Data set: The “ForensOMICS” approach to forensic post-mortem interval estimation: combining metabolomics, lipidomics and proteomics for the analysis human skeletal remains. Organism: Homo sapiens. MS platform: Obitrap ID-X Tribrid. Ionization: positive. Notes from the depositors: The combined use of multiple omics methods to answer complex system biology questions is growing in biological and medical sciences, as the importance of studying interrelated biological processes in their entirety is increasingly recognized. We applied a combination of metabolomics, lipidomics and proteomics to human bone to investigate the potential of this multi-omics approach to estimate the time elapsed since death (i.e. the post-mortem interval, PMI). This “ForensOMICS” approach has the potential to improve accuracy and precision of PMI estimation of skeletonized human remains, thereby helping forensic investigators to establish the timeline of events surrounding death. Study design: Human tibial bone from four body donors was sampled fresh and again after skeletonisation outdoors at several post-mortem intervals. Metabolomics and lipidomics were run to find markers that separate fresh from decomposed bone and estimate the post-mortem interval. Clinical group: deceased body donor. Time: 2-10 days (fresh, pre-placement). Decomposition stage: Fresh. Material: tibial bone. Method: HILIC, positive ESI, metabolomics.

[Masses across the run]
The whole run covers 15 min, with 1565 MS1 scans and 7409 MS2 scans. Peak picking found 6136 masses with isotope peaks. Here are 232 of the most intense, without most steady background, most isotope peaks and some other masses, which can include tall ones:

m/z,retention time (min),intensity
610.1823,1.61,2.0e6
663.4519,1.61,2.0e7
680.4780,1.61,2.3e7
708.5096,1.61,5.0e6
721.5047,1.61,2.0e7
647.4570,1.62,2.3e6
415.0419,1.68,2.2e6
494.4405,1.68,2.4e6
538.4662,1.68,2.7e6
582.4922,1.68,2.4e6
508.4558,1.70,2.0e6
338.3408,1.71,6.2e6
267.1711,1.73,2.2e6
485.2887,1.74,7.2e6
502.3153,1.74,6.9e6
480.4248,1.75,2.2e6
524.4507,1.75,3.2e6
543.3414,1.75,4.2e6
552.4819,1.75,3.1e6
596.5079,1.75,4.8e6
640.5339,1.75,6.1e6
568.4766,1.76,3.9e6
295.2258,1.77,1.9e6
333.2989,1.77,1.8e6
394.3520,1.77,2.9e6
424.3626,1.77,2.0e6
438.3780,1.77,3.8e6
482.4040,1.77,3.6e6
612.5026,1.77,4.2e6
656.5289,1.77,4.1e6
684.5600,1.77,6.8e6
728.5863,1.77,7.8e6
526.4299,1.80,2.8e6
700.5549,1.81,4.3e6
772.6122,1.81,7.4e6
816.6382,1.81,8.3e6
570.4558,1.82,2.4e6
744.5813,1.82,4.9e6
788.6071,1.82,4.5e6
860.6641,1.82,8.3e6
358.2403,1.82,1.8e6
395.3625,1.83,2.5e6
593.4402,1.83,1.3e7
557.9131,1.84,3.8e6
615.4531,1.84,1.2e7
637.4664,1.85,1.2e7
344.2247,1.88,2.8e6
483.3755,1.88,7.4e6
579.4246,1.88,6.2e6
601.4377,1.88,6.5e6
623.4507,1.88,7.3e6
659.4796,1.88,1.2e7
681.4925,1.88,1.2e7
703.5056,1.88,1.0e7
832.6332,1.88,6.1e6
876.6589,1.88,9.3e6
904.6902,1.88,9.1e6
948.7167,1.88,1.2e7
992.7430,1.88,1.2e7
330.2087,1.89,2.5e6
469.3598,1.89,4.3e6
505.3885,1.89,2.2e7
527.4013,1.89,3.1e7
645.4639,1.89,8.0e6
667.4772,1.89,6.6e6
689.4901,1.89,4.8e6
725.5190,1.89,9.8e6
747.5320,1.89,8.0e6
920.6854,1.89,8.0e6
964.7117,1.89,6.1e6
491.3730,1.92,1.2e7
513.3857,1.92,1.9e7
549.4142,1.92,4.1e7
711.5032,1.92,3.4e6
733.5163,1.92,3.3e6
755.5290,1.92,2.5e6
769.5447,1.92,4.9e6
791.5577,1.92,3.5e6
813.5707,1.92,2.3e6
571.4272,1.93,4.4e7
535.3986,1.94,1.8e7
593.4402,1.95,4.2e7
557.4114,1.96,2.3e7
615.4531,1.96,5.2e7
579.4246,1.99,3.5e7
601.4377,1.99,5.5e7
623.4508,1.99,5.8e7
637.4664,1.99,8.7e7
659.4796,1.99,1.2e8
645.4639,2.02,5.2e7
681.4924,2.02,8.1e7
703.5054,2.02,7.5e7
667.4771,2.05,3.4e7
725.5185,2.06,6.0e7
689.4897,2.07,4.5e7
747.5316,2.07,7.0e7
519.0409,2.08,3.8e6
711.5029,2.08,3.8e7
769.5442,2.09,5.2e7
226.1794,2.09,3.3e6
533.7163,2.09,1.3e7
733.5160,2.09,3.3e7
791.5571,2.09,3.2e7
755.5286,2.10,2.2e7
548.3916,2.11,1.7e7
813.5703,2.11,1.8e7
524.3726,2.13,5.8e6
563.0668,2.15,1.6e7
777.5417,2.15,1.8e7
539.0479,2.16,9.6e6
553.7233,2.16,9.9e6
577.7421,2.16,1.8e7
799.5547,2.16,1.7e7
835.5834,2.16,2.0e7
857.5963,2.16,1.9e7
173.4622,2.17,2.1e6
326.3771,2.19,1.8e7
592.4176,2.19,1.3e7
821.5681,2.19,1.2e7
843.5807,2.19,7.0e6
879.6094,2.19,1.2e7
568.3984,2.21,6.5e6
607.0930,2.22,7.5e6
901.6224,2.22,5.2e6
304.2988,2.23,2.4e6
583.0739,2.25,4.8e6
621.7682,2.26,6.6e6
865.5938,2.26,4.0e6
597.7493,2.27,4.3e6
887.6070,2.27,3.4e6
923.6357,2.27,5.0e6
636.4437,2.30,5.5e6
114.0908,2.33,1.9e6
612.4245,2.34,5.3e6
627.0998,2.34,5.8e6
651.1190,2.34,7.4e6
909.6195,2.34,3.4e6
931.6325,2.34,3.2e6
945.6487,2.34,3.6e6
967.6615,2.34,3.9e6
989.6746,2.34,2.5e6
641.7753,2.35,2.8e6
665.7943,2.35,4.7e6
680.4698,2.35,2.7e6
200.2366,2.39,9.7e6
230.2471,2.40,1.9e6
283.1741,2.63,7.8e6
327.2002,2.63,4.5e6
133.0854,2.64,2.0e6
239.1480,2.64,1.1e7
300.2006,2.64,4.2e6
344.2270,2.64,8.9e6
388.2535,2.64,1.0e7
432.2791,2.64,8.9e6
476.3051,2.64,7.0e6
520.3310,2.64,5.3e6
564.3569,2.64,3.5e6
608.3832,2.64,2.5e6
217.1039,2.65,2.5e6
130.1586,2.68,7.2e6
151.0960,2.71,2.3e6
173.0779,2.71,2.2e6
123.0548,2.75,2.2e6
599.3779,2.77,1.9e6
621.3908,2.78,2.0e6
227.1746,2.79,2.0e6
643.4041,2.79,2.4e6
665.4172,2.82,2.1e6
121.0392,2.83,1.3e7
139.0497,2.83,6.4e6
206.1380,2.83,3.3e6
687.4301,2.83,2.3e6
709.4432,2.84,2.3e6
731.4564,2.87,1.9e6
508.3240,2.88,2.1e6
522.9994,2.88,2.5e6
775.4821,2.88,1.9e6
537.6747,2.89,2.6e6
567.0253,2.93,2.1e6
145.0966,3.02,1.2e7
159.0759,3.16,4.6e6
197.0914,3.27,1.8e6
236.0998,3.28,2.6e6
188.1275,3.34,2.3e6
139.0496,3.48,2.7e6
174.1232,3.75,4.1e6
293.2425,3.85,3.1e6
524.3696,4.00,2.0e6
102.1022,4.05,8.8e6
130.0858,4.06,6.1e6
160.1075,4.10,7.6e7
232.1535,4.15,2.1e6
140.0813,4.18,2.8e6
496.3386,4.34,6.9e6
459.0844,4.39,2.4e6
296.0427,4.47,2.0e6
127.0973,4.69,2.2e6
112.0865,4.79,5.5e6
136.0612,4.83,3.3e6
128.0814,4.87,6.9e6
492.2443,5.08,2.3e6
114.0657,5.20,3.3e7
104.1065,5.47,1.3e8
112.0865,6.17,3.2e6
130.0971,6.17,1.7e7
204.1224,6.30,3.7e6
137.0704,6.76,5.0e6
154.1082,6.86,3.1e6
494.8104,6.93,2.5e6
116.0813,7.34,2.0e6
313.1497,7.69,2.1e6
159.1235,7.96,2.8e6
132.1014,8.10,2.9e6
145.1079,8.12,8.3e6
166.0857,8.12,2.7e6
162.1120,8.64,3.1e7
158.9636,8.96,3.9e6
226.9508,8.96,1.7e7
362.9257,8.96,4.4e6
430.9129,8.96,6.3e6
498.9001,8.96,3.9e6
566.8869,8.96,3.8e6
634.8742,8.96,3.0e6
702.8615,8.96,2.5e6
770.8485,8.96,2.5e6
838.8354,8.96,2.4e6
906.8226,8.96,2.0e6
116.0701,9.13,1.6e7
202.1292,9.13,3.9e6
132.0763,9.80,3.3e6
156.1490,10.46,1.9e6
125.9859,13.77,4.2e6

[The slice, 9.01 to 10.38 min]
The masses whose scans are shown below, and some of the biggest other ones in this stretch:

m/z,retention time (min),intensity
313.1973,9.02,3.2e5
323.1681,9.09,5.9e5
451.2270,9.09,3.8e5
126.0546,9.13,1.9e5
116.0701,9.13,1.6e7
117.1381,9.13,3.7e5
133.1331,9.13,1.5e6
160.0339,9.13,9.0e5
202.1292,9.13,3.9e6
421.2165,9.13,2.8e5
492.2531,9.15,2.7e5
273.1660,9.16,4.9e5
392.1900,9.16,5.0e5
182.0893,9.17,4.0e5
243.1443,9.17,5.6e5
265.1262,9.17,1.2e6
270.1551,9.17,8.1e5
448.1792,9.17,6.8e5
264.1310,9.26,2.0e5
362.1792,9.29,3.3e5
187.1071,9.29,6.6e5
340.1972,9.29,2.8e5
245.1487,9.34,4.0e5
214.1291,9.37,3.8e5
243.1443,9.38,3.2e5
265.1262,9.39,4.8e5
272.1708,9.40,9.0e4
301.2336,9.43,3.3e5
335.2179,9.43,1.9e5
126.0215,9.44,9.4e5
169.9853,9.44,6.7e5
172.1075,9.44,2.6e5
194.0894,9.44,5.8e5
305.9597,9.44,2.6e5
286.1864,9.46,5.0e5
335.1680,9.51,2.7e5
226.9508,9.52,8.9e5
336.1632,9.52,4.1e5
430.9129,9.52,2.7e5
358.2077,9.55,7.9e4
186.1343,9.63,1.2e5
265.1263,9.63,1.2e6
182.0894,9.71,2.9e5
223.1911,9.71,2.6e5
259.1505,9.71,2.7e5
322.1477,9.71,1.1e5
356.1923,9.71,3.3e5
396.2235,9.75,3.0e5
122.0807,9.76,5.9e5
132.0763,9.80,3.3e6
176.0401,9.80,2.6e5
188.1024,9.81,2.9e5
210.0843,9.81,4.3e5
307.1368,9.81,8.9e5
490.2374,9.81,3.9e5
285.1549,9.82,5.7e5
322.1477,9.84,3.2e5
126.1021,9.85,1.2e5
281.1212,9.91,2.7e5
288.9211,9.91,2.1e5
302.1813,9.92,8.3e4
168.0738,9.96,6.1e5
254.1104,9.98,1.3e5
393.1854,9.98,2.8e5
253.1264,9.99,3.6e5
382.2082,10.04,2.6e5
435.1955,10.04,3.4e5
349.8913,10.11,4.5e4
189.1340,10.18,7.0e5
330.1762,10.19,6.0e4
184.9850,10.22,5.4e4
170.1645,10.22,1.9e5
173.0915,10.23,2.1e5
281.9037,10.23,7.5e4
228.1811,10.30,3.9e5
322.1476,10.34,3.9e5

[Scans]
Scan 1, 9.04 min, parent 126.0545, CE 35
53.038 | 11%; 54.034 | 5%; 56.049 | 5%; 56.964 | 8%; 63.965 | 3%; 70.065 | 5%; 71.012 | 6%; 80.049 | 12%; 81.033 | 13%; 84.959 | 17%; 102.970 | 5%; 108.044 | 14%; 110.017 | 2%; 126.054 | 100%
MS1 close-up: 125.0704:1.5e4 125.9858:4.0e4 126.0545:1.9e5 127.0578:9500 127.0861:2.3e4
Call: Likely formula C6H7NO2 ([M+H]+, ion C6H8NO2+). Confidence 0.77.
Chance of each structure for C6H7NO2 [M+H]+:
2-methyl-4H-1,4-oxazepin-5-one, CC1=CNC(=O)C=CO1: 5%
5-hydroxy-2-methyl-3H-pyridin-4-one, CC1=NC=C(O)C(=O)C1: 4%
5-hydroxy-6-methyl-3H-pyridin-4-one, CC1=C(O)C(=O)CC=N1: 3%
not listed: 88%
Assigned peaks:
53.038 = C4H5+ (loss of C2H3NO2)
54.034 = C3H4N+ (loss of C3H4O2)
56.049 = C3H6N+ (loss of C3H2O2)
70.065 = C4H8N+ (loss of C2O2)
71.012 = C3H3O2+ (loss of C3H5N)
80.049 = C5H6N+ (loss of CH2O2)
81.033 = C5H5O+ (loss of CH3NO)
108.044 = C6H6NO+ (loss of H2O)
126.054 = C6H8NO2+ (precursor)

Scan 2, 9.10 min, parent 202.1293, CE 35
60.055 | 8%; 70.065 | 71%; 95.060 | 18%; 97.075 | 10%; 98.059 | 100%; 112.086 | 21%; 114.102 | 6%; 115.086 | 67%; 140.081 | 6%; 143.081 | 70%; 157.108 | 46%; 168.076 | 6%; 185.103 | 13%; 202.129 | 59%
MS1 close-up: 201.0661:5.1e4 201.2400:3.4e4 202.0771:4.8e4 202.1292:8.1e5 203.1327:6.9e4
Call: Likely formula C7H15N5O2 ([M+H]+, ion C7H16N5O2+). Confidence 0.99. Likely class: Carboxylic acids and derivatives.
Chance of each structure for C7H15N5O2 [M+H]+:
NC(N)=NCCCC(N)C(=O)NC=O (in silico): 8%
5-(diaminomethylideneamino)-2-formamidopentanamide, NC(=O)C(CCCN=C(N)N)NC=O (in silico): 7%
2-(diaminomethylideneamino)-5-formamidopentanamide, NC(=O)C(CCCNC=O)N=C(N)N: 3%
not listed: 82%
Assigned peaks:
70.065 = C4H8N+
95.060 = C5H7N2+
97.075 = C5H9N2+
98.059 = C5H8NO+
112.086 = C5H10N3+ (loss of C2H6N2O2)
114.102 = C5H12N3+ (loss of C2H4N2O2)
115.086 = C5H11N2O+ (loss of C2H5N3O)
140.081 = C6H10N3O+ (loss of CH6N2O)
143.081 = C6H11N2O2+ (loss of CH5N3)
157.108 = C6H13N4O+ (loss of CH3NO)
185.103 = C7H13N4O2+ (loss of NH3)
202.129 = C7H16N5O2+ (precursor)

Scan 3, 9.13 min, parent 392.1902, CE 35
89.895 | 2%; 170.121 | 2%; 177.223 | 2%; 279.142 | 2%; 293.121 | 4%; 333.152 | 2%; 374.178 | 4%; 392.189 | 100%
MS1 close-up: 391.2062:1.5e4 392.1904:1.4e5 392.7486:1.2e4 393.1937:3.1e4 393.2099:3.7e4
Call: Ion C17H30NO9+; neutral C17H29NO9, RDBE 4; structure open.
Assigned peaks:
279.142 = C12H23O7+
293.121 = C12H21O8+ (loss of C5H9NO)
333.152 = C15H25O8+ (loss of C2H5NO)
374.178 = C17H28NO8+ (loss of H2O)
392.189 = C17H30NO9+ (precursor)

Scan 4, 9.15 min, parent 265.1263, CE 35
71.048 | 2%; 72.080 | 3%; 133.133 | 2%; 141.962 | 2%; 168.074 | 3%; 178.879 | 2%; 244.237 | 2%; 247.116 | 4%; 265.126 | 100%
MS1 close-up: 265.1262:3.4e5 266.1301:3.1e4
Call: Likely formula C10H18N4O3 ([M+Na]+, ion C10H18N4NaO3+). Confidence 0.93. Likely class: Carboxylic acids and derivatives. This ion alone may not settle the call.
Assigned peaks:
71.048 = C4H7O+
72.080 = C4H10N+
133.133 = C6H17N2O+
168.074 = C5H11N3NaO2+ (loss of C5H7NO)
247.116 = C10H16N4NaO2+ (loss of H2O)
265.126 = C10H18N4NaO3+ (precursor)

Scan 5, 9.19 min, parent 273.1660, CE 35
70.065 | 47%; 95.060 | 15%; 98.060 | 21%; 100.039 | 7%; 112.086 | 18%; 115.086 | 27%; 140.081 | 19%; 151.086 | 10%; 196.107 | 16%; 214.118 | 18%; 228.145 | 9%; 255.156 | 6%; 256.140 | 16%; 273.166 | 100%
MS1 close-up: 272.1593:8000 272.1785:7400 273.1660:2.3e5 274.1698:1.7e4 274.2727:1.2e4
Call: Likely formula C10H20N6O3 ([M+H]+, ion C10H21N6O3+). Confidence 0.98.
Assigned peaks:
70.065 = C4H8N+
95.060 = C5H7N2+
98.060 = C5H8NO+
100.039 = C4H6NO2+
112.086 = C5H10N3+
115.086 = C5H11N2O+
140.081 = C6H10N3O+
151.086 = C8H11N2O+
196.107 = C9H14N3O2+ (loss of CH7N3O)
214.118 = C9H16N3O3+ (loss of CH5N3)
228.145 = C9H18N5O2+ (loss of CH3NO)
255.156 = C10H19N6O2+ (loss of H2O)
256.140 = C10H18N5O3+ (loss of NH3)
273.166 = C10H21N6O3+ (precursor)

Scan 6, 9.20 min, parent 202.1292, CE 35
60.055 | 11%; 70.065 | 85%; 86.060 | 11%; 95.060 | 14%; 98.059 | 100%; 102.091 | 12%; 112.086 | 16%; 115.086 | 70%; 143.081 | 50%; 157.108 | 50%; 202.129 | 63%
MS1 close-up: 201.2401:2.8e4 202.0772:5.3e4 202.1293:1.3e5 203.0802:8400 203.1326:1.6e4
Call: Likely formula C7H15N5O2 ([M+H]+, ion C7H16N5O2+). Confidence 0.98. Likely class: Carboxylic acids and derivatives.
Chance of each structure for C7H15N5O2 [M+H]+:
NC(N)=NCCCC(N)C(=O)NC=O (in silico): 8%
5-(diaminomethylideneamino)-2-formamidopentanamide, NC(=O)C(CCCN=C(N)N)NC=O (in silico): 7%
2-(diaminomethylideneamino)-5-formamidopentanamide, NC(=O)C(CCCNC=O)N=C(N)N: 3%
not listed: 82%
Assigned peaks:
70.065 = C4H8N+
86.060 = C4H8NO+
95.060 = C5H7N2+
98.059 = C5H8NO+
102.091 = C5H12NO+
112.086 = C5H10N3+ (loss of C2H6N2O2)
115.086 = C5H11N2O+ (loss of C2H5N3O)
143.081 = C6H11N2O2+ (loss of CH5N3)
157.108 = C6H13N4O+ (loss of CH3NO)
202.129 = C7H16N5O2+ (precursor)

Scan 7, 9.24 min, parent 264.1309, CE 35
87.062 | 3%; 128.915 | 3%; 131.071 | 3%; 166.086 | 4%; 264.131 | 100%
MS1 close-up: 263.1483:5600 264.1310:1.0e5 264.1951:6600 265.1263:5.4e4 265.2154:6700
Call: Likely formula C11H19N3O3 ([M+Na]+, ion C11H19N3NaO3+). Confidence 0.93. Likely class: Carboxylic acids and derivatives. This ion alone may not settle the call.
Assigned peaks:
166.086 = C9H12NO2+ (loss of C2H7N2NaO)
264.131 = C11H19N3NaO3+ (precursor)

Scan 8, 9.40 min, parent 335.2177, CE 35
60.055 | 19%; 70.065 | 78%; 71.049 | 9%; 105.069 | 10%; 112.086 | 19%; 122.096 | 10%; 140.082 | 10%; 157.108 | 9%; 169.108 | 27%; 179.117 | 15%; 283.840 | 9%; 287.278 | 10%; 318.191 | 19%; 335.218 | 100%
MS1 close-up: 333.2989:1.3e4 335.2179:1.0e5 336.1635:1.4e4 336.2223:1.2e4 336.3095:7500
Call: Likely formula C16H26N6O2 ([M+H]+, ion C16H27N6O2+). Confidence 0.96. Likely class: Carboxylic acids and derivatives.
Chance of each structure for C16H26N6O2 [M+H]+:
NC(N)=NCCCC(N)C(=O)NCC(=O)NCCc1ccccc1 (in silico): 22%
not listed: 78%
Assigned peaks:
70.065 = C4H8N+
71.049 = C4H7O+
105.069 = C8H9+
112.086 = C5H10N3+
122.096 = C8H12N+
140.082 = C6H10N3O+
157.108 = C6H13N4O+
169.108 = C7H13N4O+
179.117 = C10H15N2O+
318.191 = C16H24N5O2+ (loss of NH3)
335.218 = C16H27N6O2+ (precursor)

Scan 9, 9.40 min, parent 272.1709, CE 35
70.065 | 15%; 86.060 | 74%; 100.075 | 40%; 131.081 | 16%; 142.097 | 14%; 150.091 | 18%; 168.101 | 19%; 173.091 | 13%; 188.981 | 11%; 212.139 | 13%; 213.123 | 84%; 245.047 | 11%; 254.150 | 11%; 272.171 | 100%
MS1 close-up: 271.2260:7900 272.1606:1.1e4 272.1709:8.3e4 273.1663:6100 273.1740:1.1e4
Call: Likely formula C11H21N5O3 ([M+H]+, ion C11H22N5O3+). Confidence 0.97. Likely class: Carboxylic acids and derivatives.
Assigned peaks:
70.065 = C4H8N+
86.060 = C4H8NO+
100.075 = C5H10NO+
131.081 = C5H11N2O2+
142.097 = C6H12N3O+
150.091 = C9H12NO+
168.101 = C9H14NO2+
173.091 = C7H13N2O3+ (loss of C4H9N3)
212.139 = C10H18N3O2+ (loss of CH4N2O)
213.123 = C10H17N2O3+ (loss of CH5N3)
272.171 = C11H22N5O3+ (precursor)

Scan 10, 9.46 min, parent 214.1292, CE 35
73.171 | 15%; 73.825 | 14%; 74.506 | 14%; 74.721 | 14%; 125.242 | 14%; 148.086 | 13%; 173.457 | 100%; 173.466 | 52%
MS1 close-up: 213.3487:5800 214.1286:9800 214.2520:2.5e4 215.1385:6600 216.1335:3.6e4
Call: Tentative composition C8H16N5O2+. A better scan would help confirm this. Much of the strong signal is not assigned to this ion. The spectrum may be mixed.

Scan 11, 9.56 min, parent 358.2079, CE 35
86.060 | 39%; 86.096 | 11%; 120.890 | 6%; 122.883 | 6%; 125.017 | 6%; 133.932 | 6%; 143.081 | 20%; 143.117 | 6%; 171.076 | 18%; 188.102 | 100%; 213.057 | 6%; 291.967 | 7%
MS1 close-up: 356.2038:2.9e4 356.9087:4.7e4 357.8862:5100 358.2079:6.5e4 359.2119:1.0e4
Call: Likely formula C15H27N5O5 ([M+H]+, ion C15H28N5O5+). Confidence 0.98. Likely class: Carboxylic acids and derivatives.
Chance of each structure for C15H27N5O5 [M+H]+:
CC(C)CC(NC(=O)CN)C(=O)N1CC(O)CC1C(=O)NCC(N)=O (in silico): 13%
not listed: 87%
Assigned peaks:
86.060 = C4H8NO+
86.096 = C5H12N+
143.081 = C6H11N2O2+
143.117 = C7H15N2O+
171.076 = C7H11N2O3+
188.102 = C7H14N3O3+

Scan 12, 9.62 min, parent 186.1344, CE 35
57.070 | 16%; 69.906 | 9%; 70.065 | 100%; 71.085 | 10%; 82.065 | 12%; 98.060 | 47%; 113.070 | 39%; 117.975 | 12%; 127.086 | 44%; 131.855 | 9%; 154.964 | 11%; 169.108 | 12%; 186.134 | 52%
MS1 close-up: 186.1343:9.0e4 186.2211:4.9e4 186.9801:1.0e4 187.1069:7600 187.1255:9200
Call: Likely formula C7H15N5O ([M+H]+, ion C7H16N5O+). Confidence 0.76.
Chance of each structure for C7H15N5O [M+H]+:
NC(N)=NCCCC1NCNC1=O (in silico): 7%
C=NC(=O)C(N)CCCN=C(N)N (in silico): 6%
not listed: 87%
Assigned peaks:
57.070 = C4H9+
70.065 = C4H8N+
82.065 = C5H8N+
98.060 = C5H8NO+ (loss of C2H8N4)
113.070 = C5H9N2O+ (loss of C2H7N3)
127.086 = C6H11N2O+ (loss of CH5N3)
169.108 = C7H13N4O+ (loss of NH3)
186.134 = C7H16N5O+ (precursor)

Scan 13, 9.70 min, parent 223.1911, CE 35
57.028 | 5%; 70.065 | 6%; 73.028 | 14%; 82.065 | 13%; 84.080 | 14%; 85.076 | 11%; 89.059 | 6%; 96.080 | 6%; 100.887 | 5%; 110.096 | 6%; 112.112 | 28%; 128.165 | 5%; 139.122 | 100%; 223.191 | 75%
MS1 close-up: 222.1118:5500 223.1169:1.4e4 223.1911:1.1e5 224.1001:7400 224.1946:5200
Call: Likely formula C12H22N4 ([M+H]+, ion C12H23N4+). Confidence 0.91.
Chance of each structure for C12H22N4 [M+H]+:
CC(C)(C#N)NCCCCNC(C)(C)C#N: 36%
CC1CN(CCCCC2(C)CN=CN2)C=N1: 6%
CN1C=CN(CCCCN2C=CN(C)C2)C1: 4%
not listed: 54%
Assigned peaks:
70.065 = C4H8N+
82.065 = C5H8N+
84.080 = C5H10N+
85.076 = C4H9N2+
96.080 = C6H10N+
110.096 = C7H12N+
112.112 = C7H14N+
139.122 = C8H15N2+ (loss of C4H8N2)
223.191 = C12H23N4+ (precursor)

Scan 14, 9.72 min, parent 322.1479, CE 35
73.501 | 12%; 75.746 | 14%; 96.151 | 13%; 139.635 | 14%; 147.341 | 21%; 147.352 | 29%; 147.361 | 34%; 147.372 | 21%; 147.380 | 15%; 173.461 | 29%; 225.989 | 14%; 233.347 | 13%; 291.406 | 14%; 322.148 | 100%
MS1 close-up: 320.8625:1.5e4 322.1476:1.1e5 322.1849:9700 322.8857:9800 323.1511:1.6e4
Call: Tentative composition C12H21N5NaO4+. A better scan would help confirm this. Much of the strong signal is not assigned to this ion.

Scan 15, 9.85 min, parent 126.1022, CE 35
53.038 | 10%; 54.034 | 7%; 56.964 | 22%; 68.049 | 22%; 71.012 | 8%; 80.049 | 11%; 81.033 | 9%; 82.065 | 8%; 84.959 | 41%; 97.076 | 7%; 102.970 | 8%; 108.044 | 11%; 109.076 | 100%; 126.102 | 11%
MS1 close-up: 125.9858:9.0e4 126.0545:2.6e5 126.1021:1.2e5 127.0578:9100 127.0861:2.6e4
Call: Likely formula C6H11N3 ([M+H]+, ion C6H12N3+). Confidence 1.00.
Chance of each structure for C6H11N3 [M+H]+:
1-Methylhistamine, Cn1cnc(CCN)c1: 17%
4-Methylhistamine, Cc1[nH]cnc1CCN: 14%
2-(2-methyl-1H-imidazol-5-yl)ethanamine, Cc1ncc(CCN)[nH]1: 10%
not listed: 59%
Assigned peaks:
53.038 = C4H5+ (loss of C2H7N3)
54.034 = C3H4N+ (loss of C3H8N2)
68.049 = C4H6N+ (loss of C2H6N2)
80.049 = C5H6N+ (loss of CH6N2)
82.065 = C5H8N+ (loss of CH4N2)
97.076 = C5H9N2+ (loss of CH3N)
109.076 = C6H9N2+ (loss of NH3)
126.102 = C6H12N3+ (precursor)

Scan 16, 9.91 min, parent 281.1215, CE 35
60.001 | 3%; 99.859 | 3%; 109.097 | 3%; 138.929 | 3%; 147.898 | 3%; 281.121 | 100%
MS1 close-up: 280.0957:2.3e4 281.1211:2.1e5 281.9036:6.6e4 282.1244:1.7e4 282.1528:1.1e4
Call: The ion is C10H18N4NaO4+. This ion alone may not settle the call.

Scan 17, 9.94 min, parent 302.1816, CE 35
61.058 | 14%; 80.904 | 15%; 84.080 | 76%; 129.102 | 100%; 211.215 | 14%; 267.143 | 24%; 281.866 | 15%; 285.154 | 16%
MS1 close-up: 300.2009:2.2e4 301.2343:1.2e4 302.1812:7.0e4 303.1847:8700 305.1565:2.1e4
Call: The ion is C12H24N5O4+. This ion alone may not settle the call. Confidence 0.94.
Assigned peaks:
84.080 = C5H10N+
129.102 = C6H13N2O+
267.143 = C12H19N4O3+ (loss of H2O + NH3)
285.154 = C12H21N4O4+ (loss of NH3)

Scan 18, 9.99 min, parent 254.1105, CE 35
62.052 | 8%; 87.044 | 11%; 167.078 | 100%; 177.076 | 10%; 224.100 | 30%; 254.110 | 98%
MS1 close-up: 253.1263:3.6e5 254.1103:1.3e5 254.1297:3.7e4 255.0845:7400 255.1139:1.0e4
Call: The ion is C9H17N3NaO4+. Confidence 0.96.
Assigned peaks:
87.044 = C4H7O2+
167.078 = C6H12N2NaO2+ (loss of C3H5NO2)
224.100 = C8H15N3NaO3+ (loss of CH2O)
254.110 = C9H17N3NaO4+ (precursor)

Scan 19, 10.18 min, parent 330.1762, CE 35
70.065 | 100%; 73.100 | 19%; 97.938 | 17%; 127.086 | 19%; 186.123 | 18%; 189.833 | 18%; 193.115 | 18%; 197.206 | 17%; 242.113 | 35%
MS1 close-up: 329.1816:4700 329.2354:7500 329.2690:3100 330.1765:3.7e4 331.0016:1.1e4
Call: Formula: undetermined. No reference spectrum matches.

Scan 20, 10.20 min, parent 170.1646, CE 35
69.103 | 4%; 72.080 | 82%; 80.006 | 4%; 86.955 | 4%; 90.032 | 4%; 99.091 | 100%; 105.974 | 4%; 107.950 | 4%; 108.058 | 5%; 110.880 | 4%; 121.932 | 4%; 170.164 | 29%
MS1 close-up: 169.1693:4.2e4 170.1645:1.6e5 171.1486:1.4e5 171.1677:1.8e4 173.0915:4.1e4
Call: The ion is C9H20N3+. Confidence 0.98.
Assigned peaks:
72.080 = C4H10N+ (loss of C5H10N2)
99.091 = C5H11N2+ (loss of C4H9N)
170.164 = C9H20N3+ (precursor)

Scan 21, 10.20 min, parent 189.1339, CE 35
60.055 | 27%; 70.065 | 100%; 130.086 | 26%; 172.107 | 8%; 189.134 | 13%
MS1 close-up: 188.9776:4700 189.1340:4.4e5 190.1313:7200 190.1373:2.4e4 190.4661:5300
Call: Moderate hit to Arginine methyl ester, COC(=O)C(N)CCCNC(=N)N; C7H16N4O2 as [M+H]+. The formula is firmer than the structure.
Assigned peaks:
70.065 = C4H8N+
130.086 = C6H12NO2+ (loss of CH5N3)
172.107 = C7H14N3O2+ (loss of NH3)
189.134 = C7H17N4O2+ (precursor)

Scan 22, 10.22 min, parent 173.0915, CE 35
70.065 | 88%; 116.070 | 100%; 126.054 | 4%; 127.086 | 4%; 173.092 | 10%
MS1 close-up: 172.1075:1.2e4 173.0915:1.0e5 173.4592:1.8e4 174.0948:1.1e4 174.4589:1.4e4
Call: [M+H]+ of C7H12N2O3: Glycyl-L-proline, NCC(=O)N1CCCC1C(=O)O, or an isomer much like it. Confidence 0.95. Likely class: Carboxylic acids and derivatives.
Assigned peaks:
70.065 = C4H8N+
116.070 = C5H10NO2+ (loss of C2H3NO)
127.086 = C6H11N2O+ (loss of CH2O2)
173.092 = C7H13N2O3+ (precursor)

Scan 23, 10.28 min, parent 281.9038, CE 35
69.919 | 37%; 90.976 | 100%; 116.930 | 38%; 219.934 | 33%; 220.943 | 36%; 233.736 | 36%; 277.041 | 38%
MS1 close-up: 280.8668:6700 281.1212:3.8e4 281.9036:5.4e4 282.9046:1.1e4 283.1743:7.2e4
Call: Reads as inorganic or metal-containing ion. Confidence 0.65.

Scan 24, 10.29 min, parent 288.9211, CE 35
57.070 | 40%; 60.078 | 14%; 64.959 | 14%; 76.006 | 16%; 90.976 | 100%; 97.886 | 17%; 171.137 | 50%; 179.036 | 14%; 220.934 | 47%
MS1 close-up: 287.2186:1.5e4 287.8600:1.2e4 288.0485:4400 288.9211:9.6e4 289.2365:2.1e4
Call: Formula: undetermined. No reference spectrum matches.

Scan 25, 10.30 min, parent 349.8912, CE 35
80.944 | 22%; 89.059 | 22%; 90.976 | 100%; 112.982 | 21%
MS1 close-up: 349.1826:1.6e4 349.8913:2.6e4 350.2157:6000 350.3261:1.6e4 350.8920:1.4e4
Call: Reads as inorganic or metal-containing ion. Confidence 0.65.

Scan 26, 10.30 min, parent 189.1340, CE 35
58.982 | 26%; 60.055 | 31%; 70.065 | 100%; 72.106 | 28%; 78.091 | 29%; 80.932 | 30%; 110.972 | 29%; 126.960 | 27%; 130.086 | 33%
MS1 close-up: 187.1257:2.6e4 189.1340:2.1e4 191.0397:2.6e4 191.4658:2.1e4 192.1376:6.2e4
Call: Tentative composition C7H17N4O2+.

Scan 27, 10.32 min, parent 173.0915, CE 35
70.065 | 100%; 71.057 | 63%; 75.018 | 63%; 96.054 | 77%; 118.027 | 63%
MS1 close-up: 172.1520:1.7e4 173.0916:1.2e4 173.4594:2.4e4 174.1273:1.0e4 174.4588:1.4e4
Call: Likely formula C7H12N2O3 ([M+H]+, ion C7H13N2O3+). The spectrum may be mixed.

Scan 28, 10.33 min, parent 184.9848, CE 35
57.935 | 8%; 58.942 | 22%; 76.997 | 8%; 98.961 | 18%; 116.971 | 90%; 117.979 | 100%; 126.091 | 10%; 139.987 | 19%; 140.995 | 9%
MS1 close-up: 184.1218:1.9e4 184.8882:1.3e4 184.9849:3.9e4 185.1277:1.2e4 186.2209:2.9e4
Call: Reads as inorganic or metal-containing ion. Confidence 0.80.

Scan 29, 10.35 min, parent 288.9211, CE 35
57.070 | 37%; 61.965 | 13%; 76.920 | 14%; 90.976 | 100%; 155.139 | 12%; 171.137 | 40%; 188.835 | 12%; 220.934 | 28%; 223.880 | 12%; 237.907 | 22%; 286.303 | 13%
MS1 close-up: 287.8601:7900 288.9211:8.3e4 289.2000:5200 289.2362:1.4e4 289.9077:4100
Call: Formula: undetermined. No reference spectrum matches.

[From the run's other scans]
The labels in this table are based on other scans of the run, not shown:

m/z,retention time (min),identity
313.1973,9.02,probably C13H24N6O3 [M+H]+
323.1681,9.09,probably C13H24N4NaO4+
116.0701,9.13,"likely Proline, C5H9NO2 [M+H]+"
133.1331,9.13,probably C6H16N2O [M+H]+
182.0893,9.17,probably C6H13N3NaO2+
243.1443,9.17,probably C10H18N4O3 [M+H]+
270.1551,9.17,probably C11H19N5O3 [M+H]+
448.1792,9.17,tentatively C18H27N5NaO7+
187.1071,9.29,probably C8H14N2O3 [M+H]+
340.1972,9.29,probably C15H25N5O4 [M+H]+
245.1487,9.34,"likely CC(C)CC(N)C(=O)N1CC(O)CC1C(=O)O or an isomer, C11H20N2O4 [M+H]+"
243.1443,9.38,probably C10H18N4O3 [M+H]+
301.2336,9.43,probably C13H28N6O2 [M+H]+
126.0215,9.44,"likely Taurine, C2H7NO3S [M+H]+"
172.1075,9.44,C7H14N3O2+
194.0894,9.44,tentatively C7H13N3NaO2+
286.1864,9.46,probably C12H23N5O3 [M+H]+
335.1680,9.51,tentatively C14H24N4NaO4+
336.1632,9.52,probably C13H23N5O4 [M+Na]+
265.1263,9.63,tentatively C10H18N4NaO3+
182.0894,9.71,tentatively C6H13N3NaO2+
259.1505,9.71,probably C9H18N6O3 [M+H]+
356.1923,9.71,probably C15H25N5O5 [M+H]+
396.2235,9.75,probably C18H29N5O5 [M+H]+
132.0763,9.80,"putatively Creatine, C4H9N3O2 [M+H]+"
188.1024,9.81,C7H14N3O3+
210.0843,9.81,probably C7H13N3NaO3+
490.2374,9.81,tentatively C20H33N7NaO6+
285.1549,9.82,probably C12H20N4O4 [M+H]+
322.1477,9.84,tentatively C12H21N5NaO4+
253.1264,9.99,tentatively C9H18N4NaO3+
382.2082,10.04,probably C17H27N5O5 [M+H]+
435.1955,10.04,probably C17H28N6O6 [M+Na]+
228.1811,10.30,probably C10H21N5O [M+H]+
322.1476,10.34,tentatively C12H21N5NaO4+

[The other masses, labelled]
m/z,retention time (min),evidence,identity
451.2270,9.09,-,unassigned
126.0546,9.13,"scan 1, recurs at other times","probably C6H7NO2 [M+H]+ (perhaps background, or a peak's tail)"
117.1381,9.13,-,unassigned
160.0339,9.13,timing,probably [M+2Na-H]+ of the molecule that gives 116.0701 (likely Proline)
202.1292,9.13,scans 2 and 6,probably C7H15N5O2 [M+H]+
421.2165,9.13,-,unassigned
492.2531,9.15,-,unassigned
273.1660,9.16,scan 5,probably C10H20N6O3 [M+H]+
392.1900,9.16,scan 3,C17H30NO9+
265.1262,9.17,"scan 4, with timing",probably [M+Na]+ of the molecule that gives 243.1443 (C10H18N4O3)
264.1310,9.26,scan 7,probably C11H19N3O3 [M+Na]+
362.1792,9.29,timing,probably [M+Na]+ of the molecule that gives 340.1972 (C15H25N5O4)
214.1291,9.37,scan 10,tentatively C8H16N5O2+ (the spectrum may be mixed)
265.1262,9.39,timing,probably [M+Na]+ of the molecule that gives 243.1443 (C10H18N4O3)
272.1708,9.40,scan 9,probably C11H21N5O3 [M+H]+
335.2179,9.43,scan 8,probably C16H26N6O2 [M+H]+
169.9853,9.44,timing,probably [M+2Na-H]+ of the molecule that gives 126.0215 (likely Taurine)
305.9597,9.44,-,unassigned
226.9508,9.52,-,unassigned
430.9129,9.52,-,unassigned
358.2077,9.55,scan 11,probably C15H27N5O5 [M+H]+
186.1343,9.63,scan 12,probably C7H15N5O [M+H]+
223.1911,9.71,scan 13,probably C12H22N4 [M+H]+
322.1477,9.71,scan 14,tentatively C12H21N5NaO4+ (the spectrum may be mixed)
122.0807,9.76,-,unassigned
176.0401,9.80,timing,probably [M+2Na-H]+ of the molecule that gives 132.0763 (putatively Creatine)
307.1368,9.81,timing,probably [M+Na]+ of the molecule that gives 285.1549 (C12H20N4O4)
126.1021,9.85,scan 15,probably C6H11N3 [M+H]+
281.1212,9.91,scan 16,probably C10H18N4NaO4+
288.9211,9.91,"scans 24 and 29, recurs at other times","unassigned (perhaps background, or a peak's tail)"
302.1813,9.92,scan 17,probably C12H24N5O4+
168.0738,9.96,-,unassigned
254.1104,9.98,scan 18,C9H17N3NaO4+
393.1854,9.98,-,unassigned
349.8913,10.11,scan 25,probably an inorganic or metal-containing ion
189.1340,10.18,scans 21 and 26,"tentatively Arginine methyl ester or an isomer, C7H16N4O2 [M+H]+"
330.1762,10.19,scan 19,unassigned
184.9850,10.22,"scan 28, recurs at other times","probably an inorganic or metal-containing ion (perhaps background, or a peak's tail)"
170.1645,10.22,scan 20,C9H20N3+
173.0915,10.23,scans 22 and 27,"Glycyl-L-proline or an isomer, C7H12N2O3 [M+H]+"
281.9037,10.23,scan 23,probably an inorganic or metal-containing ion

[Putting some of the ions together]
- At 9.13 min, 2 masses probably come from one molecule, likely Proline (C5H9NO2): 116.0701 [M+H]+ and 160.0339 [M+2Na-H]+.
- At 9.17 min, 2 masses probably come from one molecule, C10H18N4O3: 243.1443 [M+H]+ and 265.1262 [M+Na]+.
- At 9.29 min, 2 masses probably come from one molecule, C15H25N5O4: 340.1972 [M+H]+ and 362.1792 [M+Na]+.
- At 9.38 min, 2 masses probably come from one molecule, C10H18N4O3: 243.1443 [M+H]+ and 265.1262 [M+Na]+.
- At 9.44 min, 2 masses probably come from one molecule, likely Taurine (C2H7NO3S): 126.0215 [M+H]+ and 169.9853 [M+2Na-H]+.
- At 9.80 min, 2 masses probably come from one molecule, putatively Creatine (C4H9N3O2): 132.0763 [M+H]+ and 176.0401 [M+2Na-H]+.
- At 9.82 min, 2 masses probably come from one molecule, C12H20N4O4: 285.1549 [M+H]+ and 307.1368 [M+Na]+.